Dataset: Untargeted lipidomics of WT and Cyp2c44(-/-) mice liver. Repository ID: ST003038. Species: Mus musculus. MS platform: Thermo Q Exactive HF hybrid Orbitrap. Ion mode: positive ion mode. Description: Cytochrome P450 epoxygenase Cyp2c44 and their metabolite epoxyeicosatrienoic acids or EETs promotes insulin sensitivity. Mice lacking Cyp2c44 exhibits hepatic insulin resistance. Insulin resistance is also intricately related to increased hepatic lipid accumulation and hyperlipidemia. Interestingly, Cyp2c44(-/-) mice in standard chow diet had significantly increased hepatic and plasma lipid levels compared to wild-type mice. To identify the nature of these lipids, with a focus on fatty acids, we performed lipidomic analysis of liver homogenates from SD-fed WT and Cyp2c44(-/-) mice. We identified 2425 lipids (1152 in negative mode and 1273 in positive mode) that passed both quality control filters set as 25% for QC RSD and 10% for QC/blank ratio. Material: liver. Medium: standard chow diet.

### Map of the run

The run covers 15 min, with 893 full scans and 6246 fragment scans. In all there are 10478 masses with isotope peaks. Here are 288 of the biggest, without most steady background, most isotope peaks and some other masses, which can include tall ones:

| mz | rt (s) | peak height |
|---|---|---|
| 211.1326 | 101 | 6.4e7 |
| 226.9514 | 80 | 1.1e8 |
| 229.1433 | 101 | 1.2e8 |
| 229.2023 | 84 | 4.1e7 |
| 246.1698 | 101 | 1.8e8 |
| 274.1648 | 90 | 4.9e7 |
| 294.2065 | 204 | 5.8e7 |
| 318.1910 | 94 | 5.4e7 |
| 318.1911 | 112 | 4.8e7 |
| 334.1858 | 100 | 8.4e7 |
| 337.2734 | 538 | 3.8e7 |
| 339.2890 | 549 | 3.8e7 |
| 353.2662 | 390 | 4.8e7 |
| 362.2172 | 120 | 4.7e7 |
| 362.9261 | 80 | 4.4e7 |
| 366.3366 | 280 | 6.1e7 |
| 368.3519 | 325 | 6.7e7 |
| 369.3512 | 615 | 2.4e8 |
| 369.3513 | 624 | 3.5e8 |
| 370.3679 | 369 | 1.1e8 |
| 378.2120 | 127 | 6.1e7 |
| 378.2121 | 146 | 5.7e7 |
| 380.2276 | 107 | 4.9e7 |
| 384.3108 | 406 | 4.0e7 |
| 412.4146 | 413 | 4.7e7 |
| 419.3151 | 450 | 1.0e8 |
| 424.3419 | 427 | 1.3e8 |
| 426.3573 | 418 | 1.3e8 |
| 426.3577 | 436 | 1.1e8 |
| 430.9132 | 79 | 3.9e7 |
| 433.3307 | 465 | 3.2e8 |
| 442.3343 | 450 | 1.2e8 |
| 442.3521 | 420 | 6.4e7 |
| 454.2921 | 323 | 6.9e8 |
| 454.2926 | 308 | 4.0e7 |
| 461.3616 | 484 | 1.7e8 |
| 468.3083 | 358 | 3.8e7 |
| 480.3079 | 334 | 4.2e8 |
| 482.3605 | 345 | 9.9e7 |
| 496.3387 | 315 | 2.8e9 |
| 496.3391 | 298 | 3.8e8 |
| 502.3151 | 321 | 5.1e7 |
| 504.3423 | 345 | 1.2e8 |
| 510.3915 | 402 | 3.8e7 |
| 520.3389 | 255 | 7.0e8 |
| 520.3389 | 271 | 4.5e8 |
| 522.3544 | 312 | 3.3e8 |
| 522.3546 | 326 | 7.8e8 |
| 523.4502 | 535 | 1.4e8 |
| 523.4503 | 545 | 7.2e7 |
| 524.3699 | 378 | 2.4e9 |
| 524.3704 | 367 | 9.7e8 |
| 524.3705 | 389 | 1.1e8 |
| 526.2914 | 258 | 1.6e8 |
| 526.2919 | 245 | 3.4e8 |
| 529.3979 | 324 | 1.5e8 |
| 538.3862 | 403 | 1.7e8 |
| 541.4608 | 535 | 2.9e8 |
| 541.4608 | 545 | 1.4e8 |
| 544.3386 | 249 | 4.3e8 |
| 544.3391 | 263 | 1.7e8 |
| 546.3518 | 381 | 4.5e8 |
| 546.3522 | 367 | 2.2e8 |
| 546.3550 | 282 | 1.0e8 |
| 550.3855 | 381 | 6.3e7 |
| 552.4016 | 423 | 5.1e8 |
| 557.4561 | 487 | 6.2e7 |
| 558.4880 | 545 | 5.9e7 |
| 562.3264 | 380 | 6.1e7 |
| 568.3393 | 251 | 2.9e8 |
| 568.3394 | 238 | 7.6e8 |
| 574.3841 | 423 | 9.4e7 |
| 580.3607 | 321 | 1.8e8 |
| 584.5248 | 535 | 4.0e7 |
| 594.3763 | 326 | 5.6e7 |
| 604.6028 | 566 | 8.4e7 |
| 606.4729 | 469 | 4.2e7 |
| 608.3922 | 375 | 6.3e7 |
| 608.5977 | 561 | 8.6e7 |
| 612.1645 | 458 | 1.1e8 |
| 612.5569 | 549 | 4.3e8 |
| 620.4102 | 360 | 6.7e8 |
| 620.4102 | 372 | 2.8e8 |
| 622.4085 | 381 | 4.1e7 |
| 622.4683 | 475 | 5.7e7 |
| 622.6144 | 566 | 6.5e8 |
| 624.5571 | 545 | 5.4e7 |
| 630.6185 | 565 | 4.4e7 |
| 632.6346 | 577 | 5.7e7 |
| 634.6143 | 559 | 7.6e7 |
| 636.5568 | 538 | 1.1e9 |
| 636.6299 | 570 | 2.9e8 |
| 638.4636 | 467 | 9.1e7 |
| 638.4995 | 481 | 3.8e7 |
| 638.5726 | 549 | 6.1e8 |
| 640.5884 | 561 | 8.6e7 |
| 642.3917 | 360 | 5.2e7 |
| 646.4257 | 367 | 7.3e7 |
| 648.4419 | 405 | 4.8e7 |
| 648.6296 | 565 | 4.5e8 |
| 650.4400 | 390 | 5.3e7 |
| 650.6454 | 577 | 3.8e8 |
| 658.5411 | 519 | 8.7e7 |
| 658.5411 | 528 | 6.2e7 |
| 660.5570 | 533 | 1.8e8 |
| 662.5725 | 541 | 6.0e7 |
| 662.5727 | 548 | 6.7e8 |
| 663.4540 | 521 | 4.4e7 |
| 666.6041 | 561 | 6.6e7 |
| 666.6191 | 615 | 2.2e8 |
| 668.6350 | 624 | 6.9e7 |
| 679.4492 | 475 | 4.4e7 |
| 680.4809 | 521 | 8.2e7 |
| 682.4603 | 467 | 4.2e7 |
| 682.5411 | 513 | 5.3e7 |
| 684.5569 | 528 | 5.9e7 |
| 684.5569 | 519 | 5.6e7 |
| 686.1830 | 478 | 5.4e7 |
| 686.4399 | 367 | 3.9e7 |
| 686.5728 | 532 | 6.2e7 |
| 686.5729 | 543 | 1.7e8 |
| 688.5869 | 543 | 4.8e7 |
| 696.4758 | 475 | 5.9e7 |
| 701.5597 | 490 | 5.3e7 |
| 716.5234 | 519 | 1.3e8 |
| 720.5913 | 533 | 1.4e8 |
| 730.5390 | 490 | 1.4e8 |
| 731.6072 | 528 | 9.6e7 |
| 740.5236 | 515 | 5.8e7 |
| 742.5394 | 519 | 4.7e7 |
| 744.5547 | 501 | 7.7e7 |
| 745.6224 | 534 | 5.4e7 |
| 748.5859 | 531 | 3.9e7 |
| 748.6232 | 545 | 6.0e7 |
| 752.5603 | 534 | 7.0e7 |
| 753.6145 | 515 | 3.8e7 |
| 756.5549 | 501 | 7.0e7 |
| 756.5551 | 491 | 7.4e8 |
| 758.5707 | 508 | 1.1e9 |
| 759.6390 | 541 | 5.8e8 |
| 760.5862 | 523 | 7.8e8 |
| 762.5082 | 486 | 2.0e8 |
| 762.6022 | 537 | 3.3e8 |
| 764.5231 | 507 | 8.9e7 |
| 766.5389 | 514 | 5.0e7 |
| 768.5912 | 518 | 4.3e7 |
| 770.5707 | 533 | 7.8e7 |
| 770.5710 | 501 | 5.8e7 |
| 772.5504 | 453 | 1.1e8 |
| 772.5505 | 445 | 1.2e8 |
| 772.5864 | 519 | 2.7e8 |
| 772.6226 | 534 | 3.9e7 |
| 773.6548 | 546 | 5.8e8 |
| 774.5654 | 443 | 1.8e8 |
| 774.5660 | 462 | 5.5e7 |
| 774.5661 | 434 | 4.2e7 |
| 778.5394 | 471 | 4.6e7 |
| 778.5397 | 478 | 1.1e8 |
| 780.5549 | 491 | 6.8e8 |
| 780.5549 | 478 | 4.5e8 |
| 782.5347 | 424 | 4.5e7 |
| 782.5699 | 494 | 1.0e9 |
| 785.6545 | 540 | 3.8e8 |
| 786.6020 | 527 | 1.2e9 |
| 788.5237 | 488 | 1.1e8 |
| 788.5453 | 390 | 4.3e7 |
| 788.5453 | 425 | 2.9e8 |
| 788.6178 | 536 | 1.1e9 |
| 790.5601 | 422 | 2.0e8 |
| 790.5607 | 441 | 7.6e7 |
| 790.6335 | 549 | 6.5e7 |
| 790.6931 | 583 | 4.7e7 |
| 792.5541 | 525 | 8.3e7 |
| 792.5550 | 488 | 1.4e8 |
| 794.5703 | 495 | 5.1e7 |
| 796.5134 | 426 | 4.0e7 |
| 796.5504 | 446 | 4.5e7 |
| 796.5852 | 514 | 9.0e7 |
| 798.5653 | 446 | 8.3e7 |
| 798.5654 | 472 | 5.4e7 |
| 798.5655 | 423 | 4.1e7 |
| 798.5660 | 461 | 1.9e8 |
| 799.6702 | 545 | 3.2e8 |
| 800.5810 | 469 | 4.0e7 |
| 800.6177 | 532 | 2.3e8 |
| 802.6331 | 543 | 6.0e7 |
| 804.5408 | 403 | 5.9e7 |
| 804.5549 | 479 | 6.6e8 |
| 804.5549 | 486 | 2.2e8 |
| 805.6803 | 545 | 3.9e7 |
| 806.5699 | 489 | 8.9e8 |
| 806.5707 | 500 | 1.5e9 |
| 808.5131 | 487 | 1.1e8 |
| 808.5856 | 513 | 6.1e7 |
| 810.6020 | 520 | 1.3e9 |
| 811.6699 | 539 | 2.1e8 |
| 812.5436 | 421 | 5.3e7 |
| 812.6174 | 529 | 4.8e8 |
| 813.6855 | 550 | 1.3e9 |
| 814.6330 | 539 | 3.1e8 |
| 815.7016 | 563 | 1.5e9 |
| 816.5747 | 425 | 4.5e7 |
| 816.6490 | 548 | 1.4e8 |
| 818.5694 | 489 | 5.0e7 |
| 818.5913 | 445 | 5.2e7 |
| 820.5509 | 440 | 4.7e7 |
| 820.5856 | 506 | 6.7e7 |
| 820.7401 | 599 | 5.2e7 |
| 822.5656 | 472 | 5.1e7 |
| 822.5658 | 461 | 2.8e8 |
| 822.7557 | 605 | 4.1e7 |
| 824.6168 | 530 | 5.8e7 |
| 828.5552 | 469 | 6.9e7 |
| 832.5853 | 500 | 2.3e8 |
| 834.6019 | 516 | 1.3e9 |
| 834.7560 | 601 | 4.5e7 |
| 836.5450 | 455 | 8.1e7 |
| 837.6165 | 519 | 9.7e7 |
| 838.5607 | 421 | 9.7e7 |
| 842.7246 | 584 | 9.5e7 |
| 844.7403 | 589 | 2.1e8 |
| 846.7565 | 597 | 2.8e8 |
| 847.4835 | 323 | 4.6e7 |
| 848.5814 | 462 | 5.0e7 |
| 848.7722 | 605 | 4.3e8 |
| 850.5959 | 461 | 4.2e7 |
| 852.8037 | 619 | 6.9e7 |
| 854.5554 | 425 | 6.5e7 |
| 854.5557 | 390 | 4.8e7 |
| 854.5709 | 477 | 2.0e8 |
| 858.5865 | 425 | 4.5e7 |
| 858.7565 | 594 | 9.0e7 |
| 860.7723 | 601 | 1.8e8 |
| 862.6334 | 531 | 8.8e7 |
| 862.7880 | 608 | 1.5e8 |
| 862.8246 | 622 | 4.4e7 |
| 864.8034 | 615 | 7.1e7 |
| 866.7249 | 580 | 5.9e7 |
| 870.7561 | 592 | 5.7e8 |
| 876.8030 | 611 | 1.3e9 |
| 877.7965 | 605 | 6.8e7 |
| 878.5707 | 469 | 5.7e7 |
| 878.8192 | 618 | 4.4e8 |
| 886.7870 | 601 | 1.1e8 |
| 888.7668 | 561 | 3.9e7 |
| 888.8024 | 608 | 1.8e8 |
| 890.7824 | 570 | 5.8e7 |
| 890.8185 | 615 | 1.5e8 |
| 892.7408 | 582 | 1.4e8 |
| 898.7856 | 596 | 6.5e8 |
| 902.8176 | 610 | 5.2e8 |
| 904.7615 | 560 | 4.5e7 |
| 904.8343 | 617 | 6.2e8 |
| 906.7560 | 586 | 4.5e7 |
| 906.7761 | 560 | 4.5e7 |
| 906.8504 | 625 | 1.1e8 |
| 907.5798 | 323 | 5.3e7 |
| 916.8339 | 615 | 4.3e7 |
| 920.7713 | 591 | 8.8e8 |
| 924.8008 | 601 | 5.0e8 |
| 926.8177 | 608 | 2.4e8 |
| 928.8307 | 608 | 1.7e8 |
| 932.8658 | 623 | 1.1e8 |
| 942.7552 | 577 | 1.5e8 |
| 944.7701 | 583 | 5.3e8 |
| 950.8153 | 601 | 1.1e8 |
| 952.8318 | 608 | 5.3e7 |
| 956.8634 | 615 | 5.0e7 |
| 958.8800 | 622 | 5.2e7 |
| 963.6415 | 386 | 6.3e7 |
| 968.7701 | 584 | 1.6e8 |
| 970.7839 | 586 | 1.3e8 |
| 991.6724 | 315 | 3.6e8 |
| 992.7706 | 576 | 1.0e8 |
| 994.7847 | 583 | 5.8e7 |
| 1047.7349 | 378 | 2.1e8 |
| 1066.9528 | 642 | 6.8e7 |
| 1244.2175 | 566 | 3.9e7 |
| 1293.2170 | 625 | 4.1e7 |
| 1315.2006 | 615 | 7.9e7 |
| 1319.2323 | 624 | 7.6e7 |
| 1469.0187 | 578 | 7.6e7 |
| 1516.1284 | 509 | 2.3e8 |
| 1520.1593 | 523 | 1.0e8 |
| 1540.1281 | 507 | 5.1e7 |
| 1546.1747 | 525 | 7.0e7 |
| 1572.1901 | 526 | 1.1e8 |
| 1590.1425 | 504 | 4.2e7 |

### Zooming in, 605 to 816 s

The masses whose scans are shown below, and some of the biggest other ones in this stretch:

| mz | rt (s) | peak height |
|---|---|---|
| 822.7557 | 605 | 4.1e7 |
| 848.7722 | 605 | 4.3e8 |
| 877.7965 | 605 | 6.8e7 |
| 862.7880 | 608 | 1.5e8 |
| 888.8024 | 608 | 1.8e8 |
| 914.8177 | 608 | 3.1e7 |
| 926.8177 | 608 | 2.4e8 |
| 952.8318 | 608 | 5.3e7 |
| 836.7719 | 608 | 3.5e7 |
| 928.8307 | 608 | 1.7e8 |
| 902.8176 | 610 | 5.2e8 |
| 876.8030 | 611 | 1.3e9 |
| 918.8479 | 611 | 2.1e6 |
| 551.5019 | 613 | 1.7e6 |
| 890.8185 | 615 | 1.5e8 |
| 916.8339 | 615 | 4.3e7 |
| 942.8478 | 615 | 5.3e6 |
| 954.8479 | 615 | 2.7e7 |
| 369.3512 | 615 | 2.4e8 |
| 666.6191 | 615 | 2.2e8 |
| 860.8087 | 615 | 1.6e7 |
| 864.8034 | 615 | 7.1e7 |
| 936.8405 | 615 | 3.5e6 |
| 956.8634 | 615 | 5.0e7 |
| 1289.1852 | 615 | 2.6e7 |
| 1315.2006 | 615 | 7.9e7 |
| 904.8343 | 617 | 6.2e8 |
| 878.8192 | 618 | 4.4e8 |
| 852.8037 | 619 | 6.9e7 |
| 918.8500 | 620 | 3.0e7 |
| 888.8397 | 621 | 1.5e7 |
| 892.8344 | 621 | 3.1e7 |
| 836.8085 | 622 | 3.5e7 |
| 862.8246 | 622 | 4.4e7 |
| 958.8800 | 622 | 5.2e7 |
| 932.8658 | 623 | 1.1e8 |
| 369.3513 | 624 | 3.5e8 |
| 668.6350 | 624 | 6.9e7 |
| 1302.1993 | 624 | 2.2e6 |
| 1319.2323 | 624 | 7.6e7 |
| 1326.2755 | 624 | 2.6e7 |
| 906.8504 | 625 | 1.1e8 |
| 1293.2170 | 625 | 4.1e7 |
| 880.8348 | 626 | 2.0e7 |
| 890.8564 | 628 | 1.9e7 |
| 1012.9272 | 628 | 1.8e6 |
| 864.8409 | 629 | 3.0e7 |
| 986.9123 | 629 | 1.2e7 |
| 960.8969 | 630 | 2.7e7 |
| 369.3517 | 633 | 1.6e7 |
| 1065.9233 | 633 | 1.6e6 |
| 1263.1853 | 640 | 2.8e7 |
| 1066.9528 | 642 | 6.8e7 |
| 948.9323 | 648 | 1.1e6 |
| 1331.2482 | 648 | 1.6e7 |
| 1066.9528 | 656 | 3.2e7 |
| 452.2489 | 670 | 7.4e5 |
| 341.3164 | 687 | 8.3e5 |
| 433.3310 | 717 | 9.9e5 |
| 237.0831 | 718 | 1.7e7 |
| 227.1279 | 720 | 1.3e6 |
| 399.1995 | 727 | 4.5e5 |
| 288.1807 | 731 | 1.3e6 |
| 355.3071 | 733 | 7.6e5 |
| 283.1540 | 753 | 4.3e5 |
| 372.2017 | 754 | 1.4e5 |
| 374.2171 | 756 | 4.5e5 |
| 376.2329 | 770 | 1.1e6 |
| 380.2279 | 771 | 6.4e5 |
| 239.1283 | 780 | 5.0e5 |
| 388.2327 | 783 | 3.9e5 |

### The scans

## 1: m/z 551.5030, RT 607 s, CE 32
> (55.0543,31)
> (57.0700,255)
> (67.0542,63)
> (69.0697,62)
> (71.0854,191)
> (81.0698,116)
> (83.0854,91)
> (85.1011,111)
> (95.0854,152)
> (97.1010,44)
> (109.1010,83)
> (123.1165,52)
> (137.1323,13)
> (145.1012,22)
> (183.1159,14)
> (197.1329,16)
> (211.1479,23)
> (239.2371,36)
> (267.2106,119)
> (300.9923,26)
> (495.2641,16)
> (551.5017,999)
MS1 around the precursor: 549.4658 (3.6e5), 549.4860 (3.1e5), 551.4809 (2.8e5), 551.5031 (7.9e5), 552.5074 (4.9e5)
Ion formula C35H67O4+; adduct and structure open. Estimated probability 1.00. Likely class: Glycerolipids.
Peak assignments:
  55.0543 C4H7+
  57.0700 C4H9+
  67.0542 C5H7+
  69.0697 C5H9+
  71.0854 C5H11+
  81.0698 C6H9+
  83.0854 C6H11+
  85.1011 C6H13+
  95.0854 C7H11+
  97.1010 C7H13+
  109.1010 C8H13+
  137.1323 C10H17+
  145.1012 C11H13+
  183.1159 C14H15+
  197.1329 C15H17+
  211.1479 C16H19+
  239.2371 C16H31O+
  267.2106 C20H27+
  551.5017 C35H67O4+ (precursor)

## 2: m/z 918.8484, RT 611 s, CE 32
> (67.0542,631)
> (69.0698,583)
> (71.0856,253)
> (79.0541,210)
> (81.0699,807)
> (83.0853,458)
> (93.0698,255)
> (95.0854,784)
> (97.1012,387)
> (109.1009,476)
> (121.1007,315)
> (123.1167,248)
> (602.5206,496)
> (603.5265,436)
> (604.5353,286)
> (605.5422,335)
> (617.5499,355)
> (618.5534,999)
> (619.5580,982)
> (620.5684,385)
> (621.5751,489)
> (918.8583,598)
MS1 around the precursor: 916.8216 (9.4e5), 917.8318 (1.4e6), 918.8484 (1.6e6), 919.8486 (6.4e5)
Small ions: 109.1009 C8H13+, 97.1012 C7H13+, 95.0854 C7H11+, 93.0698 C7H9+, 83.0853 C6H11+, 81.0699 C6H9+, 79.0541 C6H7+, 71.0856 C5H11+, 69.0698 C5H9+, 67.0542 C5H7+. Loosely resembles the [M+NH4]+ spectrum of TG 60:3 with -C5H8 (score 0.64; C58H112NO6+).

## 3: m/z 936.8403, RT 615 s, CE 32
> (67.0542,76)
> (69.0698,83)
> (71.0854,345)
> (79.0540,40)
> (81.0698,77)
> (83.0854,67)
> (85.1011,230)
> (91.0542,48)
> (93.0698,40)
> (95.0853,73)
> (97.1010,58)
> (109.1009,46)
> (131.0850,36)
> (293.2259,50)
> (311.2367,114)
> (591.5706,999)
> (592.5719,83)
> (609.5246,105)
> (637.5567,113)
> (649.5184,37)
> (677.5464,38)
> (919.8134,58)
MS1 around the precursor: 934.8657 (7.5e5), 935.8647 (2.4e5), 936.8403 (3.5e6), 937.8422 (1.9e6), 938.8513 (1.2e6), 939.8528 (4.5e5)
Best ion formula, uncertain: C61H110NO5+.
Peak assignments:
  67.0542 C5H7+
  69.0698 C5H9+
  71.0854 C5H11+
  81.0698 C6H9+
  83.0854 C6H11+
  85.1011 C6H13+
  91.0542 C7H7+
  95.0853 C7H11+
  97.1010 C7H13+
  109.1009 C8H13+
  293.2259 C22H29+
  311.2367 C22H31O+
  591.5706 C39H75O3+
  609.5246 C41H69O3+
  637.5567 C43H73O3+
  919.8134 C61H107O5+ loss of NH3

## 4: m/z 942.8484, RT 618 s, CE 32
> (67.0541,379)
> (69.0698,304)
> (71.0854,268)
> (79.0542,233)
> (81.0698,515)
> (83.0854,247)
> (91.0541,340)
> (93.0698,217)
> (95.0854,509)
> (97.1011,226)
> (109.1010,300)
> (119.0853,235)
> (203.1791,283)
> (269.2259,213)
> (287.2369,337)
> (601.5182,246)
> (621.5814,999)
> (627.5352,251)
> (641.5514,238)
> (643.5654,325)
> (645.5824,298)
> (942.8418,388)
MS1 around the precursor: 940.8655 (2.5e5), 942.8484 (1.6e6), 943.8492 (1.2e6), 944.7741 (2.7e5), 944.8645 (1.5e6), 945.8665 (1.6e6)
Ion formula C60H112NO6+; adduct and structure open. Estimated probability 0.97. Likely class: Glycerolipids.
Peak assignments:
  67.0541 C5H7+
  69.0698 C5H9+
  71.0854 C5H11+
  79.0542 C6H7+
  81.0698 C6H9+
  83.0854 C6H11+
  91.0541 C7H7+
  93.0698 C7H9+
  95.0854 C7H11+
  97.1011 C7H13+
  109.1010 C8H13+
  119.0853 C9H11+
  203.1791 C15H23+
  269.2259 C20H29+
  287.2369 C20H31O+
  601.5182 C39H69O4+
  621.5814 C40H77O4+
  627.5352 C41H71O4+
  641.5514 C42H73O4+
  643.5654 C42H75O4+
  645.5824 C42H77O4+
  942.8418 C60H112NO6+ (precursor)

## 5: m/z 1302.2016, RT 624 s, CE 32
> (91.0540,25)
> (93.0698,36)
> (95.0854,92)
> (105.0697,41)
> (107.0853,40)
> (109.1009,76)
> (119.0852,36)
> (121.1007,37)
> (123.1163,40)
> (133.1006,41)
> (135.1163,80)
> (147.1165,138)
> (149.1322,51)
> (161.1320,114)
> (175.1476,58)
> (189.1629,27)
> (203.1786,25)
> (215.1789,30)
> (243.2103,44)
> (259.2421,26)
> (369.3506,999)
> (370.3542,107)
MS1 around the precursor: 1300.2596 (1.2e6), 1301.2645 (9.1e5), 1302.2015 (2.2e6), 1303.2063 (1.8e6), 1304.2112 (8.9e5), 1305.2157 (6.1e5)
Best ion formula, uncertain: C90H157O4+. Estimated probability 0.69.
Peak assignments:
  95.0854 C7H11+
  105.0697 C8H9+
  107.0853 C8H11+
  109.1009 C8H13+
  133.1006 C10H13+
  135.1163 C10H15+
  147.1165 C11H15+
  149.1322 C11H17+
  161.1320 C12H17+
  175.1476 C13H19+
  243.2103 C18H27+
  369.3506 C27H45+

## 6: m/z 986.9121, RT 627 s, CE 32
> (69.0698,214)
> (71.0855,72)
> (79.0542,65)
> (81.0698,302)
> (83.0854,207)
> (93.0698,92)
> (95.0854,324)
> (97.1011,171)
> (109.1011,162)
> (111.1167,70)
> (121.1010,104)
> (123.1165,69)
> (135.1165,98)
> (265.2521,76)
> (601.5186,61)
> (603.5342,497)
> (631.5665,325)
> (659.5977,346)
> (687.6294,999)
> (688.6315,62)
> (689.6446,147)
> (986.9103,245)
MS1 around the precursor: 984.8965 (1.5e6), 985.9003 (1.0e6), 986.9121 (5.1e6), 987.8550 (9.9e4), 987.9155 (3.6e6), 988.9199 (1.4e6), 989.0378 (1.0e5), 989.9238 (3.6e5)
[M+NH4]+ of TG 60:3, C63H116O6 (rule-based lipid annotation).
Peak assignments:
  69.0698 C5H9+
  71.0855 C5H11+
  79.0542 C6H7+
  81.0698 C6H9+
  83.0854 C6H11+
  93.0698 C7H9+
  95.0854 C7H11+
  97.1011 C7H13+
  109.1011 C8H13+
  111.1167 C8H15+
  135.1165 C10H15+
  265.2521 C18H33O+
  601.5186 C39H69O4+
  603.5342 C39H71O4+
  631.5665 C41H75O4+
  659.5977 C43H79O4+
  687.6294 C45H83O4+
  689.6446 C45H85O4+
  986.9103 C63H120NO6+ (precursor)

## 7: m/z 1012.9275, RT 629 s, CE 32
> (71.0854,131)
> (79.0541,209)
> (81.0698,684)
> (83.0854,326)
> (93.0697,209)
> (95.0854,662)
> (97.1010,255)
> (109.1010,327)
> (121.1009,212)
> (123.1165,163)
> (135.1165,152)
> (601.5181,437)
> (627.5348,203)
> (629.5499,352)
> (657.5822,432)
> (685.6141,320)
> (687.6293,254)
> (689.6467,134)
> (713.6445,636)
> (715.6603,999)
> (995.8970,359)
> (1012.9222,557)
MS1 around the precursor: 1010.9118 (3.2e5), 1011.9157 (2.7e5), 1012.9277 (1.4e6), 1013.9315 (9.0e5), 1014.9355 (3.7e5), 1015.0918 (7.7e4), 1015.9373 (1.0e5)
Level 3: TG 62:4 | C65H118O6 | [M+NH4]+.
Peak assignments:
  71.0854 C5H11+
  79.0541 C6H7+
  81.0698 C6H9+
  83.0854 C6H11+
  93.0697 C7H9+
  95.0854 C7H11+
  97.1010 C7H13+
  109.1010 C8H13+
  135.1165 C10H15+
  601.5181 C39H69O4+
  627.5348 C41H71O4+
  629.5499 C41H73O4+
  657.5822 C43H77O4+
  685.6141 C45H81O4+
  687.6293 C45H83O4+
  689.6467 C45H85O4+
  713.6445 C47H85O4+
  715.6603 C47H87O4+
  995.8970 C65H119O6+ loss of NH3
  1012.9222 C65H122NO6+ (precursor)

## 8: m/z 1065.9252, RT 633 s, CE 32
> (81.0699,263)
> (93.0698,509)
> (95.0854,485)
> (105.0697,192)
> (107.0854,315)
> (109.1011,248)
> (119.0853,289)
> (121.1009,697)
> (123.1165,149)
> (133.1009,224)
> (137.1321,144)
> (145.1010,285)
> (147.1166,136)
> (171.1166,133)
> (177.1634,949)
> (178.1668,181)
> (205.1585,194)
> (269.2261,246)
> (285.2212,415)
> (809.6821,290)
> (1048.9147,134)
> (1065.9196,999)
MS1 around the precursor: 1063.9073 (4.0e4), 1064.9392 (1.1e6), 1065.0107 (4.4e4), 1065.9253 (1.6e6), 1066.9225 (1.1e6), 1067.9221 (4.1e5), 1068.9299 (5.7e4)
Small ions: 171.1166 C13H15+, 147.1166 C11H15+, 145.1010 C11H13+, 137.1321 C10H17+, 133.1009 C10H13+, 119.0853 C9H11+, 109.1011 C8H13+, 107.0854 C8H11+, 105.0697 C8H9+, 95.0854 C7H11+, 93.0698 C7H9+, 81.0699 C6H9+.

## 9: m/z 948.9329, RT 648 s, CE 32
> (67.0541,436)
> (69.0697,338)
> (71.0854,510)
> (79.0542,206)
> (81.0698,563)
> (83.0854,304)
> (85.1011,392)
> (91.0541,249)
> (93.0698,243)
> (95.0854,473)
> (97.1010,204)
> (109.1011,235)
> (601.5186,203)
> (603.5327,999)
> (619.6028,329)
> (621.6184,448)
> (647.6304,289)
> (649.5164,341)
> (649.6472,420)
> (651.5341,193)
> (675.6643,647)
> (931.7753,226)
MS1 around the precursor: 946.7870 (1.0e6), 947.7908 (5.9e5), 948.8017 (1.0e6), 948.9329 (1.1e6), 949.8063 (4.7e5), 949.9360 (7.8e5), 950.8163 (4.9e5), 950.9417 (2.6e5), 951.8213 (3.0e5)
Best ion formula, uncertain: C61H122NO5+. Estimated probability 0.90.
Peak assignments:
  67.0541 C5H7+
  69.0697 C5H9+
  71.0854 C5H11+
  79.0542 C6H7+
  81.0698 C6H9+
  83.0854 C6H11+
  85.1011 C6H13+
  91.0541 C7H7+
  93.0698 C7H9+
  95.0854 C7H11+
  97.1010 C7H13+
  109.1011 C8H13+
  619.6028 C41H79O3+
  621.6184 C41H81O3+
  647.6304 C43H83O3+
  649.6472 C43H85O3+
  675.6643 C45H87O3+

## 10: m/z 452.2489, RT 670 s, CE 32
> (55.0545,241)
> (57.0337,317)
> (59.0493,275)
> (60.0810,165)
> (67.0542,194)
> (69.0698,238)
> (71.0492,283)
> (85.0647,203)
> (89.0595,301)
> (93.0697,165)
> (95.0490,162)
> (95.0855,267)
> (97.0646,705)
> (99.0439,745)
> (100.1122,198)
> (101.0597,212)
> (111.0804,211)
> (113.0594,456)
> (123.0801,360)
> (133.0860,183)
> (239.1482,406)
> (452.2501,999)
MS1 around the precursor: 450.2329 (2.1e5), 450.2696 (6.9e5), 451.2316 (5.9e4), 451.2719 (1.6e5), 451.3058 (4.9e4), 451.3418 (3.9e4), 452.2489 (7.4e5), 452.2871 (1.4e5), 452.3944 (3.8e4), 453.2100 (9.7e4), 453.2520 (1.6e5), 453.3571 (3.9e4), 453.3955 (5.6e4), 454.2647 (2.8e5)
Ranked ion formulas (unconfirmed): C20H38NO10+ 0.70. Under C20H38NO10+: peaks explained: 239.1482 C10H23O6+, 133.0860 C6H13O3+, 113.0594 C6H9O2+, 111.0804 C7H11O+, 101.0597 C5H9O2+, 99.0439 C5H7O2+, 97.0646 C6H9O+, 95.0855 C7H11+, 95.0490 C6H7O+, 93.0697 C7H9+, 89.0595 C4H9O2+, 85.0647 C5H9O+, 71.0492 C4H7O+, 69.0698 C5H9+, 67.0542 C5H7+, 59.0493 C3H7O+, 57.0337 C3H5O+, 55.0545 C4H7+.

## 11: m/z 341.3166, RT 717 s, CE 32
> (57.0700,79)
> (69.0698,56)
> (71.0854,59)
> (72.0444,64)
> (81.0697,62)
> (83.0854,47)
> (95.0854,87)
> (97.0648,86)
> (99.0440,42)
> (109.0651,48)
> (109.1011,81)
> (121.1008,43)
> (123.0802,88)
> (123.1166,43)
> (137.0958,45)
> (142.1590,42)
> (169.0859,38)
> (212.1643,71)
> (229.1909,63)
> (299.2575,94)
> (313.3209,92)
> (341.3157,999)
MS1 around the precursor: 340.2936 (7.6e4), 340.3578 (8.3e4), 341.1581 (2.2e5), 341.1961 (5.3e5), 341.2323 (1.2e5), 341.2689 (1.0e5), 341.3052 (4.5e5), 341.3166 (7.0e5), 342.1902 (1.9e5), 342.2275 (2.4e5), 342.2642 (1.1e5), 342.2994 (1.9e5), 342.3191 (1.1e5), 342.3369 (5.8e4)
Best ion formula, uncertain: C20H41N2O2+. This spectrum alone may not be enough to confirm it. Estimated probability 0.67. The spectrum may be mixed.
Possible structures for C20H40N2O2 [M+H]+ (probability):
  CCCCCCCCCCCCCCCC(=O)NCCCC(N)=O (in silico): 10%
  none of these: 90%
Peak assignments:
  57.0700 C4H9+
  69.0698 C5H9+
  71.0854 C5H11+
  72.0444 C3H6NO+
  81.0697 C6H9+
  83.0854 C6H11+
  95.0854 C7H11+
  97.0648 C6H9O+
  99.0440 C5H7O2+
  109.0651 C7H9O+
  109.1011 C8H13+
  137.0958 C9H13O+
  142.1590 C9H20N+
  212.1643 C12H22NO2+
  229.1909 C12H25N2O2+
  313.3209 C19H41N2O+ loss of CO
  341.3157 C20H41N2O2+ (precursor)

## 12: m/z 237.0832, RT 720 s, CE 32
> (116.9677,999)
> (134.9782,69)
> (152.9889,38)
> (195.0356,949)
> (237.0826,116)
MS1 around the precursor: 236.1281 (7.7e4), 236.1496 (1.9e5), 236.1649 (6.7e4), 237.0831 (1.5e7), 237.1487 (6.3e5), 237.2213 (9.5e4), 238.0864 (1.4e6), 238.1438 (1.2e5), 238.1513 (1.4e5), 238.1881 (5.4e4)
Likely inorganic or metal-containing ion. Estimated probability 0.93.

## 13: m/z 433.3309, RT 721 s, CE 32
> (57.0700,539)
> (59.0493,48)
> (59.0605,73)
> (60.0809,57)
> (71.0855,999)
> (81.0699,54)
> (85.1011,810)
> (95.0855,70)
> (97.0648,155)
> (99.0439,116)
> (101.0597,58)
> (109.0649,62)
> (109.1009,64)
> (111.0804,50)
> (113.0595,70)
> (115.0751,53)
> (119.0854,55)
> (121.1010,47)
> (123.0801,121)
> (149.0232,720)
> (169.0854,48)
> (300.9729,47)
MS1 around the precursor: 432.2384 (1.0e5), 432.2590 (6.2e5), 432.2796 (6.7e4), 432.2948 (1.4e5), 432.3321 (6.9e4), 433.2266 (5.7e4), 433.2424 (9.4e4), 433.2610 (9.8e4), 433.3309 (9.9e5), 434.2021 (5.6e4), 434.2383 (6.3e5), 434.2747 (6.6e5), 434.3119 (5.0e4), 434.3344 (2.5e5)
Tentatively CCCCCCCCCCOC(=O)c1ccccc1C(=O)OCCC(C)CC(C)(C)C or a related isomer (C27H44O4, [M+H]+). Estimated probability 0.52. Likely class: Benzene and substituted derivatives.
Peak assignments:
  57.0700 C4H9+
  59.0493 C3H7O+
  71.0855 C5H11+
  81.0699 C6H9+
  85.1011 C6H13+
  95.0855 C7H11+
  97.0648 C6H9O+
  99.0439 C5H7O2+
  101.0597 C5H9O2+
  109.0649 C7H9O+
  109.1009 C8H13+
  111.0804 C7H11O+
  113.0595 C6H9O2+
  115.0751 C6H11O2+
  119.0854 C9H11+
  149.0232 C8H5O3+
  169.0854 C9H13O3+

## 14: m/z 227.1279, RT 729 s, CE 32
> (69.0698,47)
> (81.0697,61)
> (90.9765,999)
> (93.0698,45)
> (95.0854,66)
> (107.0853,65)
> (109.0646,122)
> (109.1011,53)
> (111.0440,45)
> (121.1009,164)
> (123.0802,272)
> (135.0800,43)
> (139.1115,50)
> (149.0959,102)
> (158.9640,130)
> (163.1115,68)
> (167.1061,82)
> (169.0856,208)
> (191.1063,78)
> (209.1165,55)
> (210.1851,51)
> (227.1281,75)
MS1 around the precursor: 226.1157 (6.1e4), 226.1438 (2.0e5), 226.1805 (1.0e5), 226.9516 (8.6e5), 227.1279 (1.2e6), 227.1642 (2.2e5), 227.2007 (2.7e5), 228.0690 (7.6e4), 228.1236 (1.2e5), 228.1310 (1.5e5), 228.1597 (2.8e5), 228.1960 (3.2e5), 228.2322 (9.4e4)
Ion C12H19O4+, likely [M+H]+ of C12H18O4; structure open. Much of the strong signal is not assigned to this ion. The spectrum may be mixed.

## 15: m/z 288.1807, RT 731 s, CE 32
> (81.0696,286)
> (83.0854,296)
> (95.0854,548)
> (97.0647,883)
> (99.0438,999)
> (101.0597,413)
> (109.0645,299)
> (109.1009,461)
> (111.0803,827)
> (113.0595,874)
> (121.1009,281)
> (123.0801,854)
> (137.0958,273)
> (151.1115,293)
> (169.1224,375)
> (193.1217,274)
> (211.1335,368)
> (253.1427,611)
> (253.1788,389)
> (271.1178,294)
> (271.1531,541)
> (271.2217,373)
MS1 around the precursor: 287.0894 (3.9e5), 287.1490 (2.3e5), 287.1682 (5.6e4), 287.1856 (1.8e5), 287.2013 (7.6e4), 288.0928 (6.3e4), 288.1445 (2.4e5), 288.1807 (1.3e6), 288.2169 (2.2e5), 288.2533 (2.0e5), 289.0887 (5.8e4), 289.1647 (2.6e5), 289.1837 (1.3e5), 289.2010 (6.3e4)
Best ion formula, uncertain: C14H26NO5+. Estimated probability 0.89.
Peak assignments:
  81.0696 C6H9+
  83.0854 C6H11+
  95.0854 C7H11+
  97.0647 C6H9O+
  99.0438 C5H7O2+
  101.0597 C5H9O2+
  109.0645 C7H9O+
  109.1009 C8H13+
  111.0803 C7H11O+
  113.0595 C6H9O2+
  137.0958 C9H13O+
  151.1115 C10H15O+
  169.1224 C10H17O2+
  193.1217 C12H17O2+
  211.1335 C12H19O3+ loss of C2H7NO2
  253.1427 C14H21O4+ loss of H2O + NH3
  271.1531 C14H23O5+ loss of NH3

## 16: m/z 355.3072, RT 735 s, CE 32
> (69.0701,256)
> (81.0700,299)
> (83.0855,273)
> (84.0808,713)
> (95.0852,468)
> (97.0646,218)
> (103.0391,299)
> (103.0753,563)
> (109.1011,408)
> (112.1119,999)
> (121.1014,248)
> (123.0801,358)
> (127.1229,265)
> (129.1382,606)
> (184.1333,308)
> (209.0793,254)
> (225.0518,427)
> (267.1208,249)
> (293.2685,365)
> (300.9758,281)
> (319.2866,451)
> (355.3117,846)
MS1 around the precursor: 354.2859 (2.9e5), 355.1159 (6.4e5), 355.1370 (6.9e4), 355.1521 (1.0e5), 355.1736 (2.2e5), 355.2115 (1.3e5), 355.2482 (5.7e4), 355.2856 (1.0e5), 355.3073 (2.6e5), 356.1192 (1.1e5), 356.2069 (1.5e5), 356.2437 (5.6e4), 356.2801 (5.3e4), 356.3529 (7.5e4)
Losses from the precursor: 2 H2O to 319.2866. Small ions: 129.1382 C7H17N2+, 127.1229 C7H15N2+, 112.1119 C7H14N+, 109.1011 C8H13+, 103.0391 C4H7O3+, 95.0852 C7H11+, 84.0808 C5H10N+, 83.0855 C6H11+, 81.0700 C6H9+, 69.0701 C5H9+. Commonly read as 84.0808 (lysine or pipecolate immonium), though other structures fit. Ranked ion formulas (unconfirmed): C19H39N4O2+ 0.25. The spectrum may be mixed.

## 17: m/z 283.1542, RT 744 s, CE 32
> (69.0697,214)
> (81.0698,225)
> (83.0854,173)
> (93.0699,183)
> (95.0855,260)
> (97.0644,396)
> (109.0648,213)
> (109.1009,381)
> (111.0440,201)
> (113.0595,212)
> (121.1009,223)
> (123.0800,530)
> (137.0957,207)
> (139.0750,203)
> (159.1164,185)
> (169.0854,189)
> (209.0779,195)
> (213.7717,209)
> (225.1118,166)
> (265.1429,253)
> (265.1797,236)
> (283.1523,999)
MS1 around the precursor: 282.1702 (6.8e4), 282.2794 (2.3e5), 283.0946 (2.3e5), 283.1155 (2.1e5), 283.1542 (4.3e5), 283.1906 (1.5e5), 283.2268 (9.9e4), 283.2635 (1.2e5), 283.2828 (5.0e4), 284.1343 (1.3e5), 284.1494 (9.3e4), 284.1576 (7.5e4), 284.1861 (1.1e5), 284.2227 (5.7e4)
Ion C15H23O5+, likely [M+H]+ of C15H22O5; structure open. Estimated probability 0.74. The spectrum may be mixed.
Possible structures for C15H22O5 [M+H]+ (probability):
  artemisinin, CC1CCC2C(C)C(=O)OC3OC4(C)CCC1C32OO4: 28%
  CC(C=CC1(O)C2(C)COC1(C)CC(O)C2)=CC(=O)O: 9%
  CC1CCC23OOC(C)(O2)C2OC3(C1)C(C)C(=O)C2C: 5%
  none of these: 58%
Peak assignments:
  69.0697 C5H9+
  81.0698 C6H9+
  83.0854 C6H11+
  93.0699 C7H9+
  95.0855 C7H11+
  97.0644 C6H9O+
  109.0648 C7H9O+
  109.1009 C8H13+
  111.0440 C6H7O2+
  113.0595 C6H9O2+
  137.0957 C9H13O+
  139.0750 C8H11O2+
  159.1164 C12H15+
  169.0854 C9H13O3+
  225.1118 C12H17O4+ loss of C3H6O
  265.1429 C15H21O4+ loss of H2O
  283.1523 C15H23O5+ (precursor)

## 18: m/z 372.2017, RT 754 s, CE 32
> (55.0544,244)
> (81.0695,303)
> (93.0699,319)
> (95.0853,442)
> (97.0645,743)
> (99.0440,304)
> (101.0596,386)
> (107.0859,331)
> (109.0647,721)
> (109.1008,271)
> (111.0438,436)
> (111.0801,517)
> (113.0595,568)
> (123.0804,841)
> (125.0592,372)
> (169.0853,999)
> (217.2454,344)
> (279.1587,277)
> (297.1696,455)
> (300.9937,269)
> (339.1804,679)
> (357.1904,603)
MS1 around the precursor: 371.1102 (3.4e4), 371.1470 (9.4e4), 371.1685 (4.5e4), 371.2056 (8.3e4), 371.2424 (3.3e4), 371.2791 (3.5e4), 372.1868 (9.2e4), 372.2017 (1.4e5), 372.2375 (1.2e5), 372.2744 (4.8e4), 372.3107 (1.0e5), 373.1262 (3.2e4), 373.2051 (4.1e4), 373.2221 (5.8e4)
Best ion formula, uncertain: C18H30NO7+. Estimated probability 0.63. The spectrum may be mixed.
Peak assignments:
  55.0544 C4H7+
  81.0695 C6H9+
  93.0699 C7H9+
  95.0853 C7H11+
  97.0645 C6H9O+
  99.0440 C5H7O2+
  101.0596 C5H9O2+
  107.0859 C8H11+
  109.0647 C7H9O+
  109.1008 C8H13+
  111.0438 C6H7O2+
  111.0801 C7H11O+
  113.0595 C6H9O2+
  125.0592 C7H9O2+
  169.0853 C9H13O3+
  279.1587 C16H23O4+ loss of C2H7NO3
  297.1696 C16H25O5+ loss of C2H5NO2

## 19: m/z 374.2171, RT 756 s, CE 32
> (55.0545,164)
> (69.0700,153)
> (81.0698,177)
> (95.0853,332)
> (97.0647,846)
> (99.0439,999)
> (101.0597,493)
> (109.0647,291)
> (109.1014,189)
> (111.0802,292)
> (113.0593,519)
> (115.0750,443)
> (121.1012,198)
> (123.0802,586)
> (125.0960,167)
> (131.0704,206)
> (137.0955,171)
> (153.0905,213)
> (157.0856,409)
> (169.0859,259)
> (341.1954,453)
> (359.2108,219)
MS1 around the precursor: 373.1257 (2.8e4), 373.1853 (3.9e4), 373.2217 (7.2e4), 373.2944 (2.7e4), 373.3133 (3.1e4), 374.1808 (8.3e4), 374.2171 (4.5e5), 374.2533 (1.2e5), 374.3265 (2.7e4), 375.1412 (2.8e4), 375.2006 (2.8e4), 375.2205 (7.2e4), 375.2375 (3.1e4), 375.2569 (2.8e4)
Ion C18H32NO7+, likely [M+NH4]+ of C18H28O7; structure open. Estimated probability 0.72.
Peak assignments:
  55.0545 C4H7+
  69.0700 C5H9+
  81.0698 C6H9+
  95.0853 C7H11+
  97.0647 C6H9O+
  99.0439 C5H7O2+
  101.0597 C5H9O2+
  109.0647 C7H9O+
  109.1014 C8H13+
  111.0802 C7H11O+
  113.0593 C6H9O2+
  115.0750 C6H11O2+
  125.0960 C8H13O+
  131.0704 C6H11O3+
  137.0955 C9H13O+
  153.0905 C9H13O2+
  157.0856 C8H13O3+
  169.0859 C9H13O3+

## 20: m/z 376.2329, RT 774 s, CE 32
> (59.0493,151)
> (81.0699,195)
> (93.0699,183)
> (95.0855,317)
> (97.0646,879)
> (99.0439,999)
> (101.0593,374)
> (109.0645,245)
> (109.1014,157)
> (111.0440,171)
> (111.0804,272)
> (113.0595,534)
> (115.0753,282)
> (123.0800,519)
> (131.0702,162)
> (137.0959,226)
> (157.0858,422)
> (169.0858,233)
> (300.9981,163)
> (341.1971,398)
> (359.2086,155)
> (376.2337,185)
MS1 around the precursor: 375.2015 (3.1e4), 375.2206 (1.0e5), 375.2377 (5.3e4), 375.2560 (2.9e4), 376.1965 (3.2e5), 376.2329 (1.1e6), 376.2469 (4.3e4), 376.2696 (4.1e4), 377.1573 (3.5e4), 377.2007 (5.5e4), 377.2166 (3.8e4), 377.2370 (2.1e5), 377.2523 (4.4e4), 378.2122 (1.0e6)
Ion C18H34NO7+, likely [M+NH4]+ of C18H30O7; structure open. Estimated probability 0.94.
Peak assignments:
  59.0493 C3H7O+
  81.0699 C6H9+
  93.0699 C7H9+
  95.0855 C7H11+
  97.0646 C6H9O+
  99.0439 C5H7O2+
  101.0593 C5H9O2+
  109.0645 C7H9O+
  109.1014 C8H13+
  111.0440 C6H7O2+
  111.0804 C7H11O+
  113.0595 C6H9O2+
  115.0753 C6H11O2+
  131.0702 C6H11O3+
  137.0959 C9H13O+
  157.0858 C8H13O3+
  169.0858 C9H13O3+
  341.1971 C18H29O6+ loss of H2O + NH3
  376.2337 C18H34NO7+ (precursor)

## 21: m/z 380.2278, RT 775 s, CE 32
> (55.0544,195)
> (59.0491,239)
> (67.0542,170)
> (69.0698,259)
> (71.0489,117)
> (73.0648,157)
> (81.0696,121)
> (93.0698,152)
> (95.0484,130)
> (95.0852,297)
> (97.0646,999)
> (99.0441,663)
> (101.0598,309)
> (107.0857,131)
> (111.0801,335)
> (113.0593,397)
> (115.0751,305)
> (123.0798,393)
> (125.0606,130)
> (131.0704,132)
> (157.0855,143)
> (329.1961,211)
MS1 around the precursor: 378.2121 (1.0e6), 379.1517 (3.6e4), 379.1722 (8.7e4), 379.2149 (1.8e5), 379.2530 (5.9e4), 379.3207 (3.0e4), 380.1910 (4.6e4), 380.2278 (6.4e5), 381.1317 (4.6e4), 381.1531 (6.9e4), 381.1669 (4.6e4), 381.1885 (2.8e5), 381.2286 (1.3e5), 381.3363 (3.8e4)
Ion C17H34NO8+, likely [M+NH4]+ of C17H30O8; structure open. Estimated probability 0.94.
Peak assignments:
  55.0544 C4H7+
  59.0491 C3H7O+
  67.0542 C5H7+
  69.0698 C5H9+
  71.0489 C4H7O+
  73.0648 C4H9O+
  81.0696 C6H9+
  93.0698 C7H9+
  95.0484 C6H7O+
  95.0852 C7H11+
  97.0646 C6H9O+
  99.0441 C5H7O2+
  101.0598 C5H9O2+
  107.0857 C8H11+
  111.0801 C7H11O+
  113.0593 C6H9O2+
  115.0751 C6H11O2+
  125.0606 C7H9O2+
  131.0704 C6H11O3+
  157.0855 C8H13O3+

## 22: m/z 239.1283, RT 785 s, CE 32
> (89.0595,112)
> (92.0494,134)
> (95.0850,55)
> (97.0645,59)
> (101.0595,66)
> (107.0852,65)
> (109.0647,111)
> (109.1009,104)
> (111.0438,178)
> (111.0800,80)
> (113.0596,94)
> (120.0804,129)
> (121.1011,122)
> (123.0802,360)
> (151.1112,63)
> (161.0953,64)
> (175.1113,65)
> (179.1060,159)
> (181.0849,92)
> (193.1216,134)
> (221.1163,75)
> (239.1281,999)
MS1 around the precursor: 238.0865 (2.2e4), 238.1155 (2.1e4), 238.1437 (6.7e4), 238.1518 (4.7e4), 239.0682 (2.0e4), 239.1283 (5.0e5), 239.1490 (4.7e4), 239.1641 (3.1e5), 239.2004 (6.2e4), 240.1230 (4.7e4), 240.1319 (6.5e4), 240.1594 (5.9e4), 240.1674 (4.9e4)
The ion is best explained as C13H19O4+.
Peak assignments:
  89.0595 C4H9O2+
  95.0850 C7H11+
  97.0645 C6H9O+
  101.0595 C5H9O2+
  107.0852 C8H11+
  109.0647 C7H9O+
  109.1009 C8H13+
  111.0438 C6H7O2+
  111.0800 C7H11O+
  113.0596 C6H9O2+
  151.1112 C10H15O+ loss of C3H4O3
  161.0953 C11H13O+ loss of C2H6O3
  175.1113 C12H15O+ loss of CH2O2 + H2O
  179.1060 C11H15O2+ loss of C2H4O2
  181.0849 C10H13O3+ loss of C3H6O
  193.1216 C12H17O2+ loss of CH2O2
  221.1163 C13H17O3+ loss of H2O
  239.1281 C13H19O4+ (precursor)

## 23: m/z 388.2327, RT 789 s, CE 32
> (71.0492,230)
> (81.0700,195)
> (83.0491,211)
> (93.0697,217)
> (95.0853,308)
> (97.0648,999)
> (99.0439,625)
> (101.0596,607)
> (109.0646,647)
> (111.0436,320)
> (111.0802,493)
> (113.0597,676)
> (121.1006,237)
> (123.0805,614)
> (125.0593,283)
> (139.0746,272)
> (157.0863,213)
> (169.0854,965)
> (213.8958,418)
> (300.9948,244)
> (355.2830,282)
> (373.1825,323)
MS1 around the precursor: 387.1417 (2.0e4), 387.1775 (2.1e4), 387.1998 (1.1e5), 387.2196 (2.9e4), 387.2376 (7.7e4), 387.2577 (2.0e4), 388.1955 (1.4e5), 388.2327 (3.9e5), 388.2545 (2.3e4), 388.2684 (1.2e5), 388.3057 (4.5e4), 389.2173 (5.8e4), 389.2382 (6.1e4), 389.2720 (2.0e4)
Ion formula C19H34NO7+; adduct and structure open. Another ion of the same compound would help confirm this. Estimated probability 0.91.
Peak assignments:
  71.0492 C4H7O+
  81.0700 C6H9+
  83.0491 C5H7O+
  93.0697 C7H9+
  95.0853 C7H11+
  97.0648 C6H9O+
  99.0439 C5H7O2+
  101.0596 C5H9O2+
  109.0646 C7H9O+
  111.0436 C6H7O2+
  111.0802 C7H11O+
  113.0597 C6H9O2+
  125.0593 C7H9O2+
  139.0746 C8H11O2+
  157.0863 C8H13O3+
  169.0854 C9H13O3+

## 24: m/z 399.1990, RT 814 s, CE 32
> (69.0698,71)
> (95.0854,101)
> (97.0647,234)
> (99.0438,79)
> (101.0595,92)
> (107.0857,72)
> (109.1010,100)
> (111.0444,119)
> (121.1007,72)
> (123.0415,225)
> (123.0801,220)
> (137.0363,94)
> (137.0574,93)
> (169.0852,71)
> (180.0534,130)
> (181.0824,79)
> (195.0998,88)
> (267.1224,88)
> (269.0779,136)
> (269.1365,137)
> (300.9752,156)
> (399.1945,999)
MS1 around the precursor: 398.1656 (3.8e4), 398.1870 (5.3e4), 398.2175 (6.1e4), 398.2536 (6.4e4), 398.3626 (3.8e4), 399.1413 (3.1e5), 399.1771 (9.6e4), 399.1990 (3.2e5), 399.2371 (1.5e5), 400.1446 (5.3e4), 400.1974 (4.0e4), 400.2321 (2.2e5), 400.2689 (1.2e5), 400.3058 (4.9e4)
Small ions: 111.0444 C6H7O2+, 109.1010 C8H13+, 107.0857 C8H11+, 95.0854 C7H11+, 69.0698 C5H9+. The spectrum may be mixed.

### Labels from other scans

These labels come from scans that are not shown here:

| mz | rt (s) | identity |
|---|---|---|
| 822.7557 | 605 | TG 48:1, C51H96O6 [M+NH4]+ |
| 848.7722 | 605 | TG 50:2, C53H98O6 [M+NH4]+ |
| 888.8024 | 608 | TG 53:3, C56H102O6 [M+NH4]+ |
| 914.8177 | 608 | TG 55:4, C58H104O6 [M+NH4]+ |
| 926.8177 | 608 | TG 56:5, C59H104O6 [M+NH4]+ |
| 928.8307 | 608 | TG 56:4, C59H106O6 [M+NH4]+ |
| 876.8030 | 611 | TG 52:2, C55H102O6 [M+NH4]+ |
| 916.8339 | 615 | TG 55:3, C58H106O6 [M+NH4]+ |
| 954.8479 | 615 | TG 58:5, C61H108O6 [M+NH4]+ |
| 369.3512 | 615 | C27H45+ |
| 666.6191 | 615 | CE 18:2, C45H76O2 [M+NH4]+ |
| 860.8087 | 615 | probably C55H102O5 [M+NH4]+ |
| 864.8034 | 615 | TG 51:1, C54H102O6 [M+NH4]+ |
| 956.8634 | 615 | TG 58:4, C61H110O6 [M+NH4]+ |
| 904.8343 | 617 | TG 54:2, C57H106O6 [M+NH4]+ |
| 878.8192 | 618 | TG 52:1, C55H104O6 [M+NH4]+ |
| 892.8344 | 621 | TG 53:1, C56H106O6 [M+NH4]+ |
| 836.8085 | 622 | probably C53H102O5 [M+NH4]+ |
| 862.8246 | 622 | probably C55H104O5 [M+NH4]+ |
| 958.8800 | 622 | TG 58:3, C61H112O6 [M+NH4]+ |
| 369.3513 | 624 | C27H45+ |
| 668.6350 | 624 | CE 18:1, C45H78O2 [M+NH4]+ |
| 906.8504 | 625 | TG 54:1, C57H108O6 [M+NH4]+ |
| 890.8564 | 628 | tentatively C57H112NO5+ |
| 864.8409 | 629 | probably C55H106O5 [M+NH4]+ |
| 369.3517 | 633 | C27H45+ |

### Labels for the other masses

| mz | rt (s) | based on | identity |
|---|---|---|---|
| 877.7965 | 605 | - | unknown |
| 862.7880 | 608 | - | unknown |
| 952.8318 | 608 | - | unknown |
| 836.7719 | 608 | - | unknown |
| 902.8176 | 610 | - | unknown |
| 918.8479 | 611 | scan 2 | unknown |
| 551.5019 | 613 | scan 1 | C35H67O4+ |
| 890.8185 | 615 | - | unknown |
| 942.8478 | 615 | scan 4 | C60H112NO6+ |
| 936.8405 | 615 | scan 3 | tentatively C61H110NO5+ |
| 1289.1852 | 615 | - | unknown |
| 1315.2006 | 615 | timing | probably [2M+NH4]+ of the molecule that gives 666.6191 (CE 18:2) |
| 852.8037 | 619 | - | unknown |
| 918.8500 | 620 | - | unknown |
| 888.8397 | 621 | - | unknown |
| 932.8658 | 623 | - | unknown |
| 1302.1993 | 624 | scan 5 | tentatively C90H157O4+ |
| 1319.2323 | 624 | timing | probably [2M+NH4]+ of the molecule that gives 668.6350 (CE 18:1) |
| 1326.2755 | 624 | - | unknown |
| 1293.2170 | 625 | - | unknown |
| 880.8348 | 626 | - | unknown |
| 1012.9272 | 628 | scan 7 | TG 62:4, C65H118O6 [M+NH4]+ |
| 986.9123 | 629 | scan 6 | TG 60:3, C63H116O6 [M+NH4]+ |
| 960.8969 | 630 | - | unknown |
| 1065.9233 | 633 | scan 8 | unknown |
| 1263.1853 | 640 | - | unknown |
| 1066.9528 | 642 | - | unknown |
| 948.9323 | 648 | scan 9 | tentatively C61H122NO5+ |
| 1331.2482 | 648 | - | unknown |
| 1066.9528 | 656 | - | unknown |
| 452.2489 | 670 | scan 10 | unknown |
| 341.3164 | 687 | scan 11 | tentatively C20H41N2O2+ (the spectrum may be mixed) |
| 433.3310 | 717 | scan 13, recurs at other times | tentatively CCCCCCCCCCOC(=O)c1ccccc1C(=O)OCCC(C)CC(C)(C)C or an isomer, C27H44O4 [M+H]+, usually a lab contaminant (perhaps background, or a peak's tail) |
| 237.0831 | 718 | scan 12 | probably an inorganic or metal-containing ion |
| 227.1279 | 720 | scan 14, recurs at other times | probably C12H18O4 [M+H]+ (the spectrum may be mixed) (perhaps background, or a peak's tail) |
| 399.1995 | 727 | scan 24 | unknown |
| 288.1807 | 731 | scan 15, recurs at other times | tentatively C14H26NO5+ (perhaps background, or a peak's tail) |
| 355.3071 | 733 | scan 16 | unknown |
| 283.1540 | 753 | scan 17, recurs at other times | probably C15H22O5 [M+H]+ (the spectrum may be mixed) (perhaps background, or a peak's tail) |
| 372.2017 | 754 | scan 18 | tentatively C18H30NO7+ (the spectrum may be mixed) |
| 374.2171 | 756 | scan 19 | probably C18H28O7 [M+NH4]+ |
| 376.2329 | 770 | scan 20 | probably C18H30O7 [M+NH4]+ |
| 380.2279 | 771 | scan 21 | probably C17H30O8 [M+NH4]+ |
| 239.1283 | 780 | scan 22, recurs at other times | C13H19O4+ (perhaps background, or a peak's tail) |
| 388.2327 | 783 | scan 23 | probably C19H34NO7+ |

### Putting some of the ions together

- At 615 s, 2 masses probably come from one molecule, CE 18:2 (C45H76O2): 666.6191 [M+NH4]+ and 1315.2006 [2M+NH4]+.
- At 624 s, 2 masses probably come from one molecule, CE 18:1 (C45H78O2): 668.6350 [M+NH4]+ and 1319.2323 [2M+NH4]+.